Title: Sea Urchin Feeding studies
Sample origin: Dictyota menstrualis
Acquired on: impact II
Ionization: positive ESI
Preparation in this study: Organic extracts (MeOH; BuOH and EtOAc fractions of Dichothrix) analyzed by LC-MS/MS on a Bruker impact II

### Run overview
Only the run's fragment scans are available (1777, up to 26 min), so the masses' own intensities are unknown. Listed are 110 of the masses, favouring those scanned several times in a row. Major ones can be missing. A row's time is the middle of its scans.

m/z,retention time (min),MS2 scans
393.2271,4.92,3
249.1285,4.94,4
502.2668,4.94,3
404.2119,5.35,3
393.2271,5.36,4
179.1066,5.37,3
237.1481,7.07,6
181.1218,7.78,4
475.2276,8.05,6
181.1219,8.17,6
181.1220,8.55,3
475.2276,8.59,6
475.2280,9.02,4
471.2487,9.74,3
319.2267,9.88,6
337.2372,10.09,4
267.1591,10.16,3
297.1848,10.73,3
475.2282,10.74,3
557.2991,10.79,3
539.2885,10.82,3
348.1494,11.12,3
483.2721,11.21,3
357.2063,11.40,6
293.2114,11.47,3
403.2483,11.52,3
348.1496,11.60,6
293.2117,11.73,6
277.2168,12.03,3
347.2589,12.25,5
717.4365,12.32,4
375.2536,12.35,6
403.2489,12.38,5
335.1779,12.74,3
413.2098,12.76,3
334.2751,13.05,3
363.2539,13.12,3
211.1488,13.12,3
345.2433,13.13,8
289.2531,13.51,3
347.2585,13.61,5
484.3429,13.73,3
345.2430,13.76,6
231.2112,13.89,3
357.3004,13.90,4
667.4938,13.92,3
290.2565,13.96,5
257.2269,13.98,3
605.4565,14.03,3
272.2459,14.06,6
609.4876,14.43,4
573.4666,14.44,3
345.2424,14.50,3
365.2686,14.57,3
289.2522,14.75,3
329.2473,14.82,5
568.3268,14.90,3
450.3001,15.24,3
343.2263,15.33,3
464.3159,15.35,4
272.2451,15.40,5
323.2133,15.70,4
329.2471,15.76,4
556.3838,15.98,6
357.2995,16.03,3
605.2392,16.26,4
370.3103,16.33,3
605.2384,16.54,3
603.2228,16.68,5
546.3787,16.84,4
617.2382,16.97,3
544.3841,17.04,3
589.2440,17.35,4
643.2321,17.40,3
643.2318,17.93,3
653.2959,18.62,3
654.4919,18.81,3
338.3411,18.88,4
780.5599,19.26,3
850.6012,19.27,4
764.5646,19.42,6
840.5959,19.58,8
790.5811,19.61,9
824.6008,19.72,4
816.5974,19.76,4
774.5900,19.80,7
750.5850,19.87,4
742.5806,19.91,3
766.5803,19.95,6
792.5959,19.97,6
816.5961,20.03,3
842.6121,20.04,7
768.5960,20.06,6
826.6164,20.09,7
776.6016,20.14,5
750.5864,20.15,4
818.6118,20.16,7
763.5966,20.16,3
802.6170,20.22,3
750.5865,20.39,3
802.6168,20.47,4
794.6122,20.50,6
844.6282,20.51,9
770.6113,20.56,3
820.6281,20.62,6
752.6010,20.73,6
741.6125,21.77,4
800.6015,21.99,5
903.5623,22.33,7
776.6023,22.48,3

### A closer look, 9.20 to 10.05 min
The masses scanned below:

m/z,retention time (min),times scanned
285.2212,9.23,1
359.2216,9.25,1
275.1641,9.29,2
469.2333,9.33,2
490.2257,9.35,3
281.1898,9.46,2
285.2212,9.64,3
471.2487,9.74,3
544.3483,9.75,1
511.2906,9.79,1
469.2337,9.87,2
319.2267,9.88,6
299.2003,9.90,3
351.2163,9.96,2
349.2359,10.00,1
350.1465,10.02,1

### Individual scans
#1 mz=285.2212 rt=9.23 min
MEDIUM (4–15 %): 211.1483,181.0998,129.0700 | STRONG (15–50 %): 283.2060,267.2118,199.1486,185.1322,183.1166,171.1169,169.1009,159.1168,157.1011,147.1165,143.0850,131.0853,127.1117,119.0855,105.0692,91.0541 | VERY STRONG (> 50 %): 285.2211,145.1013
Composition C20H29O+; not identified further.
Peak assignments: 285.2211 = precursor | 211.1483 = C16H19+ (C4H10O lost) | 199.1486 = C15H19+ (C5H10O lost) | 143.0850 = C11H11+ (C9H18O lost) | 129.0700 = C10H9+ (C10H20O lost) | 127.1117 = C8H15O+ (C12H14 lost) | 119.0855 = C9H11+ (C11H18O lost) | 105.0692 = C8H9+ (C12H20O lost) | 91.0541 = C7H7+ (C13H22O lost)

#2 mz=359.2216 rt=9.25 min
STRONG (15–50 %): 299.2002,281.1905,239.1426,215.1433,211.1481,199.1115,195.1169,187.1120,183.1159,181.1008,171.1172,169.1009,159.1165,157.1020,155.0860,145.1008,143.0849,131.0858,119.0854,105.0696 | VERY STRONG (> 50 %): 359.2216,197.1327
Composition C22H31O4+; not identified further.
Peak assignments: 359.2216 = precursor | 299.2002 = C20H27O2+ (C2H4O2 lost) | 281.1905 = C20H25O+ (C2H6O3 lost) | 239.1426 = C17H19O+ (C5H12O3 lost) | 215.1433 = C15H19O+ (C7H12O3 lost) | 211.1481 = C16H19+ (C6H12O4 lost) | 199.1115 = C14H15O+ (C8H16O3 lost) | 197.1327 = C15H17+ (C7H14O4 lost) | 195.1169 = C15H15+ (C7H16O4 lost) | 187.1120 = C13H15O+ (C9H16O3 lost) | 181.1008 = C14H13+ (C8H18O4 lost) | 155.0860 = C12H11+ | 143.0849 = C11H11+ | 119.0854 = C9H11+ | 105.0696 = C8H9+

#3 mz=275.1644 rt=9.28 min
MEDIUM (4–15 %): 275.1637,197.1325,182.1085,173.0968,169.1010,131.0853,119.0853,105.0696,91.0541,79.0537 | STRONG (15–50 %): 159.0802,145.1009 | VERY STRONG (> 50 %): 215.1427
Composition C17H23O3+; not identified further.
Peak assignments: 275.1637 = precursor | 215.1427 = C15H19O+ (C2H4O2 lost) | 197.1325 = C15H17+ (C2H6O3 lost) | 159.0802 = C11H11O+ (C6H12O2 lost) | 119.0853 = C9H11+ (C8H12O3 lost) | 105.0696 = C8H9+ (C9H14O3 lost) | 91.0541 = C7H7+ (C10H16O3 lost) | 79.0537 = C6H7+ (C11H16O3 lost)

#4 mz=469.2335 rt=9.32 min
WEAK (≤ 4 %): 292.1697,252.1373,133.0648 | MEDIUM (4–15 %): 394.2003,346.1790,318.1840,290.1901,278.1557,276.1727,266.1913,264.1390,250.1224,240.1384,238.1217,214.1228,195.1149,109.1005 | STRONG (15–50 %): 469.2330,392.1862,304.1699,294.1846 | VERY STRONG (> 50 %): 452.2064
Tentative composition C26H33N2O6+.
Peak assignments: 469.2330 = precursor | 452.2064 = C26H30NO6+ (NH3 lost) | 394.2003 = C24H28NO4+ (C2H5NO2 lost) | 392.1862 = C24H26NO4+ (C2H7NO2 lost) | 346.1790 = C23H24NO2+ (C3H9NO4 lost) | 318.1840 = C22H24NO+ (C4H9NO5 lost) | 304.1699 = C21H22NO+ (C5H11NO5 lost) | 294.1846 = C20H24NO+ (C6H9NO5 lost) | 290.1901 = C21H24N+ (C5H9NO6 lost) | 264.1390 = C18H18NO+ | 250.1224 = C17H16NO+ | 240.1384 = C16H18NO+ | 238.1217 = C16H16NO+ | 214.1228 = C14H16NO+ | 109.1005 = C8H13+

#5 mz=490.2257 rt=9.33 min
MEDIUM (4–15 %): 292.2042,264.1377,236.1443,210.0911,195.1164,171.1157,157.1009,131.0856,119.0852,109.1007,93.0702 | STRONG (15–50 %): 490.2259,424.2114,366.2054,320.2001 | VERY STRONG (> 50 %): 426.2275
Candidate ion formulas, none certain: C26H36NO6S+ 0.76. Under C26H36NO6S+: peaks explained: 426.2275 C25H32NO5+, 424.2114 C25H30NO5+, 366.2054 C23H28NO3+, 320.2001 C22H26NO+, 292.2042 C21H26N+, 264.1377 C18H18NO+, 210.0911 C14H12NO+, 195.1164 C15H15+, 119.0852 C9H11+, 109.1007 C8H13+, 93.0702 C7H9+. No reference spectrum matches.

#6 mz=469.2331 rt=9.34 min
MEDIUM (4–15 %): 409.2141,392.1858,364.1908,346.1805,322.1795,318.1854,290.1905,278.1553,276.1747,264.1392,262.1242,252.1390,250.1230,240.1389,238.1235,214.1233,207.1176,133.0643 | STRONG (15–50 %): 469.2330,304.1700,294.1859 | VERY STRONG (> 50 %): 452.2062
Tentative composition C26H33N2O6+.
Peak assignments: 469.2330 = precursor | 452.2062 = C26H30NO6+ (NH3 lost) | 392.1858 = C24H26NO4+ (C2H7NO2 lost) | 364.1908 = C23H26NO3+ (C3H7NO3 lost) | 346.1805 = C23H24NO2+ (C3H9NO4 lost) | 322.1795 = C21H24NO2+ (C5H9NO4 lost) | 318.1854 = C22H24NO+ (C4H9NO5 lost) | 304.1700 = C21H22NO+ (C5H11NO5 lost) | 294.1859 = C20H24NO+ (C6H9NO5 lost) | 290.1905 = C21H24N+ (C5H9NO6 lost) | 276.1747 = C20H22N+ (C6H11NO6 lost) | 252.1390 = C17H18NO+ | 250.1230 = C17H16NO+ | 240.1389 = C16H18NO+ | 214.1233 = C14H16NO+ | 133.0643 = C9H9O+

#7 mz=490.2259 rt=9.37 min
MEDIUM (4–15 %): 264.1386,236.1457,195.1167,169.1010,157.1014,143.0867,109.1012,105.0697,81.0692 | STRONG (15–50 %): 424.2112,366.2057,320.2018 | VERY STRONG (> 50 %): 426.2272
Low-mass fragments fit 109.1012 C8H13+, 105.0697 C8H9+, 81.0692 C6H9+. Candidate ion formulas, none certain: C26H36NO6S+ 0.34. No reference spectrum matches.

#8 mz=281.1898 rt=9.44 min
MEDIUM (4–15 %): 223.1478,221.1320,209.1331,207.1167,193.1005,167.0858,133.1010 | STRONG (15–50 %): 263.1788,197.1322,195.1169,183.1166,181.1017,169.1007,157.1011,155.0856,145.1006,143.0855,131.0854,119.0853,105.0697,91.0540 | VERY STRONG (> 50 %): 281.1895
Composition C20H25O+; not identified further.
Peak assignments: 281.1895 = precursor | 263.1788 = C20H23+ (H2O lost) | 223.1478 = C17H19+ (C3H6O lost) | 221.1320 = C17H17+ (C3H8O lost) | 207.1167 = C16H15+ (C4H10O lost) | 197.1322 = C15H17+ (C5H8O lost) | 195.1169 = C15H15+ (C5H10O lost) | 193.1005 = C15H13+ (C5H12O lost) | 181.1017 = C14H13+ (C6H12O lost) | 167.0858 = C13H11+ (C7H14O lost) | 155.0856 = C12H11+ (C8H14O lost) | 143.0855 = C11H11+ (C9H14O lost) | 119.0853 = C9H11+ (C11H14O lost) | 105.0697 = C8H9+ (C12H16O lost) | 91.0540 = C7H7+ (C13H18O lost)

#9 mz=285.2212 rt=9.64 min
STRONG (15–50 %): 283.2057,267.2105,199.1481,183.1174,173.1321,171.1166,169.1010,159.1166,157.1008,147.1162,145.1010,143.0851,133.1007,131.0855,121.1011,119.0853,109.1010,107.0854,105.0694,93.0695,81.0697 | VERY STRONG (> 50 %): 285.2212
Composition C20H29O+; not identified further.
Peak assignments: 285.2212 = precursor | 267.2105 = C20H27+ (H2O lost) | 199.1481 = C15H19+ (C5H10O lost) | 173.1321 = C13H17+ (C7H12O lost) | 143.0851 = C11H11+ (C9H18O lost) | 119.0853 = C9H11+ (C11H18O lost) | 109.1010 = C8H13+ (C12H16O lost) | 107.0854 = C8H11+ (C12H18O lost) | 105.0694 = C8H9+ (C12H20O lost) | 93.0695 = C7H9+ (C13H20O lost) | 81.0697 = C6H9+

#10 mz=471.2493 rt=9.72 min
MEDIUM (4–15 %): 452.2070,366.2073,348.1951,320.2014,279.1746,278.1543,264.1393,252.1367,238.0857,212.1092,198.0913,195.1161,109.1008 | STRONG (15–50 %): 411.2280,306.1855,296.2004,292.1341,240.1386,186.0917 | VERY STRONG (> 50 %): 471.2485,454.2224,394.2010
Tentative composition C26H35N2O6+.
Peak assignments: 471.2485 = precursor | 454.2224 = C26H32NO6+ (NH3 lost) | 411.2280 = C24H31N2O4+ (C2H4O2 lost) | 394.2010 = C24H28NO4+ (C2H7NO2 lost) | 366.2073 = C23H28NO3+ (C3H7NO3 lost) | 348.1951 = C23H26NO2+ (C3H9NO4 lost) | 320.2014 = C22H26NO+ (C4H9NO5 lost) | 306.1855 = C21H24NO+ (C5H11NO5 lost) | 296.2004 = C20H26NO+ (C6H9NO5 lost) | 279.1746 = C20H23O+ (C6H12N2O5 lost) | 278.1543 = C19H20NO+ (C7H15NO5 lost) | 252.1367 = C17H18NO+ | 240.1386 = C16H18NO+ | 238.0857 = C15H12NO2+ | 198.0913 = C13H12NO+ | 195.1161 = C15H15+ | 186.0917 = C12H12NO+ | 109.1008 = C8H13+

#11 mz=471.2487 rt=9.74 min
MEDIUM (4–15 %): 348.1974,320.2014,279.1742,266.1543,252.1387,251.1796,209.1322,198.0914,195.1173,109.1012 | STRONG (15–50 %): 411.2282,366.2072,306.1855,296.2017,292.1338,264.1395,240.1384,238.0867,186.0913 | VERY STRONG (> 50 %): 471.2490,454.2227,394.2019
Tentative composition C26H35N2O6+.
Peak assignments: 471.2490 = precursor | 454.2227 = C26H32NO6+ (NH3 lost) | 411.2282 = C24H31N2O4+ (C2H4O2 lost) | 394.2019 = C24H28NO4+ (C2H7NO2 lost) | 366.2072 = C23H28NO3+ (C3H7NO3 lost) | 320.2014 = C22H26NO+ (C4H9NO5 lost) | 306.1855 = C21H24NO+ (C5H11NO5 lost) | 296.2017 = C20H26NO+ (C6H9NO5 lost) | 292.1338 = C19H18NO2+ (C7H17NO4 lost) | 279.1742 = C20H23O+ (C6H12N2O5 lost) | 266.1543 = C18H20NO+ | 252.1387 = C17H18NO+ | 251.1796 = C19H23+ | 240.1384 = C16H18NO+ | 238.0867 = C15H12NO2+ | 209.1322 = C16H17+ | 198.0914 = C13H12NO+ | 195.1173 = C15H15+ | 186.0913 = C12H12NO+ | 109.1012 = C8H13+

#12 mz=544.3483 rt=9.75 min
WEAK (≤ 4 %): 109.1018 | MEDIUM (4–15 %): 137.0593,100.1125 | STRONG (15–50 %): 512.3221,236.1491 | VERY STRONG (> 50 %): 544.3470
Precursor loses CH4O to 512.3221. Candidate ion formulas, none certain: C28H50NO9+ 0.54. Under C28H50NO9+: peaks explained: 512.3221 C27H46NO8+, 236.1491 C10H22NO5+, 137.0593 C8H9O2+, 109.1018 C8H13+, 100.1125 C6H14N+. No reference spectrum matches.

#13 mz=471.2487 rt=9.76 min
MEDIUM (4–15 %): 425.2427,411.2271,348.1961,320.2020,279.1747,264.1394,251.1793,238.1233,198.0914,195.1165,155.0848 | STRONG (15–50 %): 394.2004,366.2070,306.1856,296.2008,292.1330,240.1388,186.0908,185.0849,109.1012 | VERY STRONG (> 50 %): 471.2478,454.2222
Tentative composition C26H35N2O6+.
Peak assignments: 471.2478 = precursor | 454.2222 = C26H32NO6+ (NH3 lost) | 425.2427 = C25H33N2O4+ (CH2O2 lost) | 411.2271 = C24H31N2O4+ (C2H4O2 lost) | 394.2004 = C24H28NO4+ (C2H7NO2 lost) | 366.2070 = C23H28NO3+ (C3H7NO3 lost) | 348.1961 = C23H26NO2+ (C3H9NO4 lost) | 306.1856 = C21H24NO+ (C5H11NO5 lost) | 296.2008 = C20H26NO+ (C6H9NO5 lost) | 292.1330 = C19H18NO2+ (C7H17NO4 lost) | 279.1747 = C20H23O+ (C6H12N2O5 lost) | 251.1793 = C19H23+ | 240.1388 = C16H18NO+ | 238.1233 = C16H16NO+ | 198.0914 = C13H12NO+ | 195.1165 = C15H15+ | 186.0908 = C12H12NO+ | 155.0848 = C12H11+ | 109.1012 = C8H13+

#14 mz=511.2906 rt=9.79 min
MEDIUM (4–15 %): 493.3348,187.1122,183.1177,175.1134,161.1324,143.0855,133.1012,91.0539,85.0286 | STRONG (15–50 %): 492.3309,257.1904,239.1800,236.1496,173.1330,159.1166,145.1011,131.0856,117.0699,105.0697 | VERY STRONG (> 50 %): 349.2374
Precursor loses C6H10O5 to 349.2374. Low-mass fragments fit 161.1324 C12H17+, 143.0855 C11H11+, 117.0699 C9H9+, 105.0697 C8H9+, 91.0539 C7H7+, 85.0286 C4H5O2+. Formula: undetermined. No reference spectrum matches.

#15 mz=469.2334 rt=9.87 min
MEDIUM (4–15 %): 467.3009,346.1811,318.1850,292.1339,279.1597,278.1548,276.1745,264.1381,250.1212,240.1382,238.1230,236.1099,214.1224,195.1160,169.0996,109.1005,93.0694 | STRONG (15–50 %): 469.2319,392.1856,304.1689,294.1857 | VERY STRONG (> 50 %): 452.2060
Tentative composition C26H33N2O6+.
Peak assignments: 469.2319 = precursor | 452.2060 = C26H30NO6+ (NH3 lost) | 392.1856 = C24H26NO4+ (C2H7NO2 lost) | 346.1811 = C23H24NO2+ (C3H9NO4 lost) | 318.1850 = C22H24NO+ (C4H9NO5 lost) | 304.1689 = C21H22NO+ (C5H11NO5 lost) | 294.1857 = C20H24NO+ (C6H9NO5 lost) | 292.1339 = C19H18NO2+ (C7H15NO4 lost) | 279.1597 = C16H23O4+ (C10H10N2O2 lost) | 276.1745 = C20H22N+ (C6H11NO6 lost) | 264.1381 = C18H18NO+ | 250.1212 = C17H16NO+ | 240.1382 = C16H18NO+ | 238.1230 = C16H16NO+ | 214.1224 = C14H16NO+ | 195.1160 = C15H15+ | 109.1005 = C8H13+ | 93.0694 = C7H9+

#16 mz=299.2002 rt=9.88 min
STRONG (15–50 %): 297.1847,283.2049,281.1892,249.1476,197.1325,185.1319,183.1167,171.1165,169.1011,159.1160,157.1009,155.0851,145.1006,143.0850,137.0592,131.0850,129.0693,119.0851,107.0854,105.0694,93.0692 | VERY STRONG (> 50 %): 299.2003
Composition C20H27O2+; not identified further.
Peak assignments: 299.2003 = precursor | 281.1892 = C20H25O+ (H2O lost) | 197.1325 = C15H17+ (C5H10O2 lost) | 155.0851 = C12H11+ (C8H16O2 lost) | 143.0850 = C11H11+ (C9H16O2 lost) | 137.0592 = C8H9O2+ (C12H18 lost) | 129.0693 = C10H9+ (C10H18O2 lost) | 119.0851 = C9H11+ (C11H16O2 lost) | 107.0854 = C8H11+ (C12H16O2 lost) | 105.0694 = C8H9+ (C12H18O2 lost) | 93.0692 = C7H9+

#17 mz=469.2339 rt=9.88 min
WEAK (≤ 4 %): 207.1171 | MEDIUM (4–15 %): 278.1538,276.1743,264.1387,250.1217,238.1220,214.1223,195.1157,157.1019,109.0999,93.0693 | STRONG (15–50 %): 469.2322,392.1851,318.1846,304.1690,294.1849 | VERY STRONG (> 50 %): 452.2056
Tentative composition C26H33N2O6+.
Peak assignments: 469.2322 = precursor | 452.2056 = C26H30NO6+ (NH3 lost) | 392.1851 = C24H26NO4+ (C2H7NO2 lost) | 318.1846 = C22H24NO+ (C4H9NO5 lost) | 304.1690 = C21H22NO+ (C5H11NO5 lost) | 294.1849 = C20H24NO+ (C6H9NO5 lost) | 278.1538 = C19H20NO+ (C7H13NO5 lost) | 276.1743 = C20H22N+ (C6H11NO6 lost) | 264.1387 = C18H18NO+ | 250.1217 = C17H16NO+ | 238.1220 = C16H16NO+ | 214.1223 = C14H16NO+ | 195.1157 = C15H15+ | 93.0693 = C7H9+

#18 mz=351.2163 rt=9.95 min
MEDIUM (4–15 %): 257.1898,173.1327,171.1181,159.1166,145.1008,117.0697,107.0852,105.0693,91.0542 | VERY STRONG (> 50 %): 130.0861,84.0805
Low-mass fragments fit 173.1327 C13H17+, 130.0861 C6H12NO2+, 117.0697 C9H9+, 107.0852 C8H11+, 105.0693 C8H9+, 91.0542 C7H7+, 84.0805 C5H10N+. Possible markers: 84.0805 (lysine or pipecolate immonium). Formula: undetermined. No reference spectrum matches.

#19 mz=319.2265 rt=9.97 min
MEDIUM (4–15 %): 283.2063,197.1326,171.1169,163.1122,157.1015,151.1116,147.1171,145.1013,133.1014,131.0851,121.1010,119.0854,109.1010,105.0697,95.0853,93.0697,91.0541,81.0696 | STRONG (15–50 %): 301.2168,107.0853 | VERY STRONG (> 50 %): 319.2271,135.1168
Composition C20H31O3+; not identified further.
Peak assignments: 319.2271 = precursor | 301.2168 = C20H29O2+ (H2O lost) | 283.2063 = C20H27O+ (2 H2O lost) | 163.1122 = C11H15O+ (C9H16O2 lost) | 151.1116 = C10H15O+ (C10H16O2 lost) | 135.1168 = C10H15+ (C10H16O3 lost) | 119.0854 = C9H11+ | 109.1010 = C8H13+ | 107.0853 = C8H11+ | 105.0697 = C8H9+ | 95.0853 = C7H11+ | 93.0697 = C7H9+ | 91.0541 = C7H7+ | 81.0696 = C6H9+

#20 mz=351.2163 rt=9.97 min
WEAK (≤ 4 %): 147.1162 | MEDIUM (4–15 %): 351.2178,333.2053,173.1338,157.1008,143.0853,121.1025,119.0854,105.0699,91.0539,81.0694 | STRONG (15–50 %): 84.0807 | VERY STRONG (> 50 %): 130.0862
Low-mass fragments fit 143.0853 C11H11+, 130.0862 C6H12NO2+, 119.0854 C9H11+, 105.0699 C8H9+, 91.0539 C7H7+, 84.0807 C5H10N+. Possible markers: 84.0807 (lysine or pipecolate immonium). Formula: undetermined. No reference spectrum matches.

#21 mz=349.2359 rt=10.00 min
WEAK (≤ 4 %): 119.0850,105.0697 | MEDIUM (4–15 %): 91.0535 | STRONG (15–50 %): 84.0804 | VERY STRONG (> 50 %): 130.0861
Low-mass fragments fit 130.0861 C6H12NO2+, 84.0804 C5H10N+. Possible markers: 84.0804 (lysine or pipecolate immonium). Formula: undetermined. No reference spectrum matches.

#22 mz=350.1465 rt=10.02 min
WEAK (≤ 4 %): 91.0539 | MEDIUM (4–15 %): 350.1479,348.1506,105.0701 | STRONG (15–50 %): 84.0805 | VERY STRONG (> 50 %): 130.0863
Low-mass fragments fit 130.0863 C6H12NO2+, 84.0805 C5H10N+. Possible markers: 84.0805 (lysine or pipecolate immonium). Candidate ion formulas, none certain: C13H25N3O6P+ 0.17. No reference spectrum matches.

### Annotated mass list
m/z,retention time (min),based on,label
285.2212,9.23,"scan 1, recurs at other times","C20H29O+ (perhaps background, or a peak's tail)"
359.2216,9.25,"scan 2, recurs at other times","C22H31O4+ (perhaps background, or a peak's tail)"
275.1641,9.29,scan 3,C17H23O3+
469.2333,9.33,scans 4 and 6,tentatively C26H33N2O6+
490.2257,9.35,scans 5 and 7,unknown
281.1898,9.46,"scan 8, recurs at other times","C20H25O+ (perhaps background, or a peak's tail)"
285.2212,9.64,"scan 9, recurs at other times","C20H29O+ (perhaps background, or a peak's tail)"
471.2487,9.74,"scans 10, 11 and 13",tentatively C26H35N2O6+
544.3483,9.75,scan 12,unknown
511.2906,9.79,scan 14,unknown
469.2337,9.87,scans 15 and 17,tentatively C26H33N2O6+
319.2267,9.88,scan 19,C20H31O3+
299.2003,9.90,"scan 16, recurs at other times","C20H27O2+ (perhaps background, or a peak's tail)"
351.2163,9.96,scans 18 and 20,unknown
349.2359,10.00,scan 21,unknown
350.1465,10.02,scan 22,unknown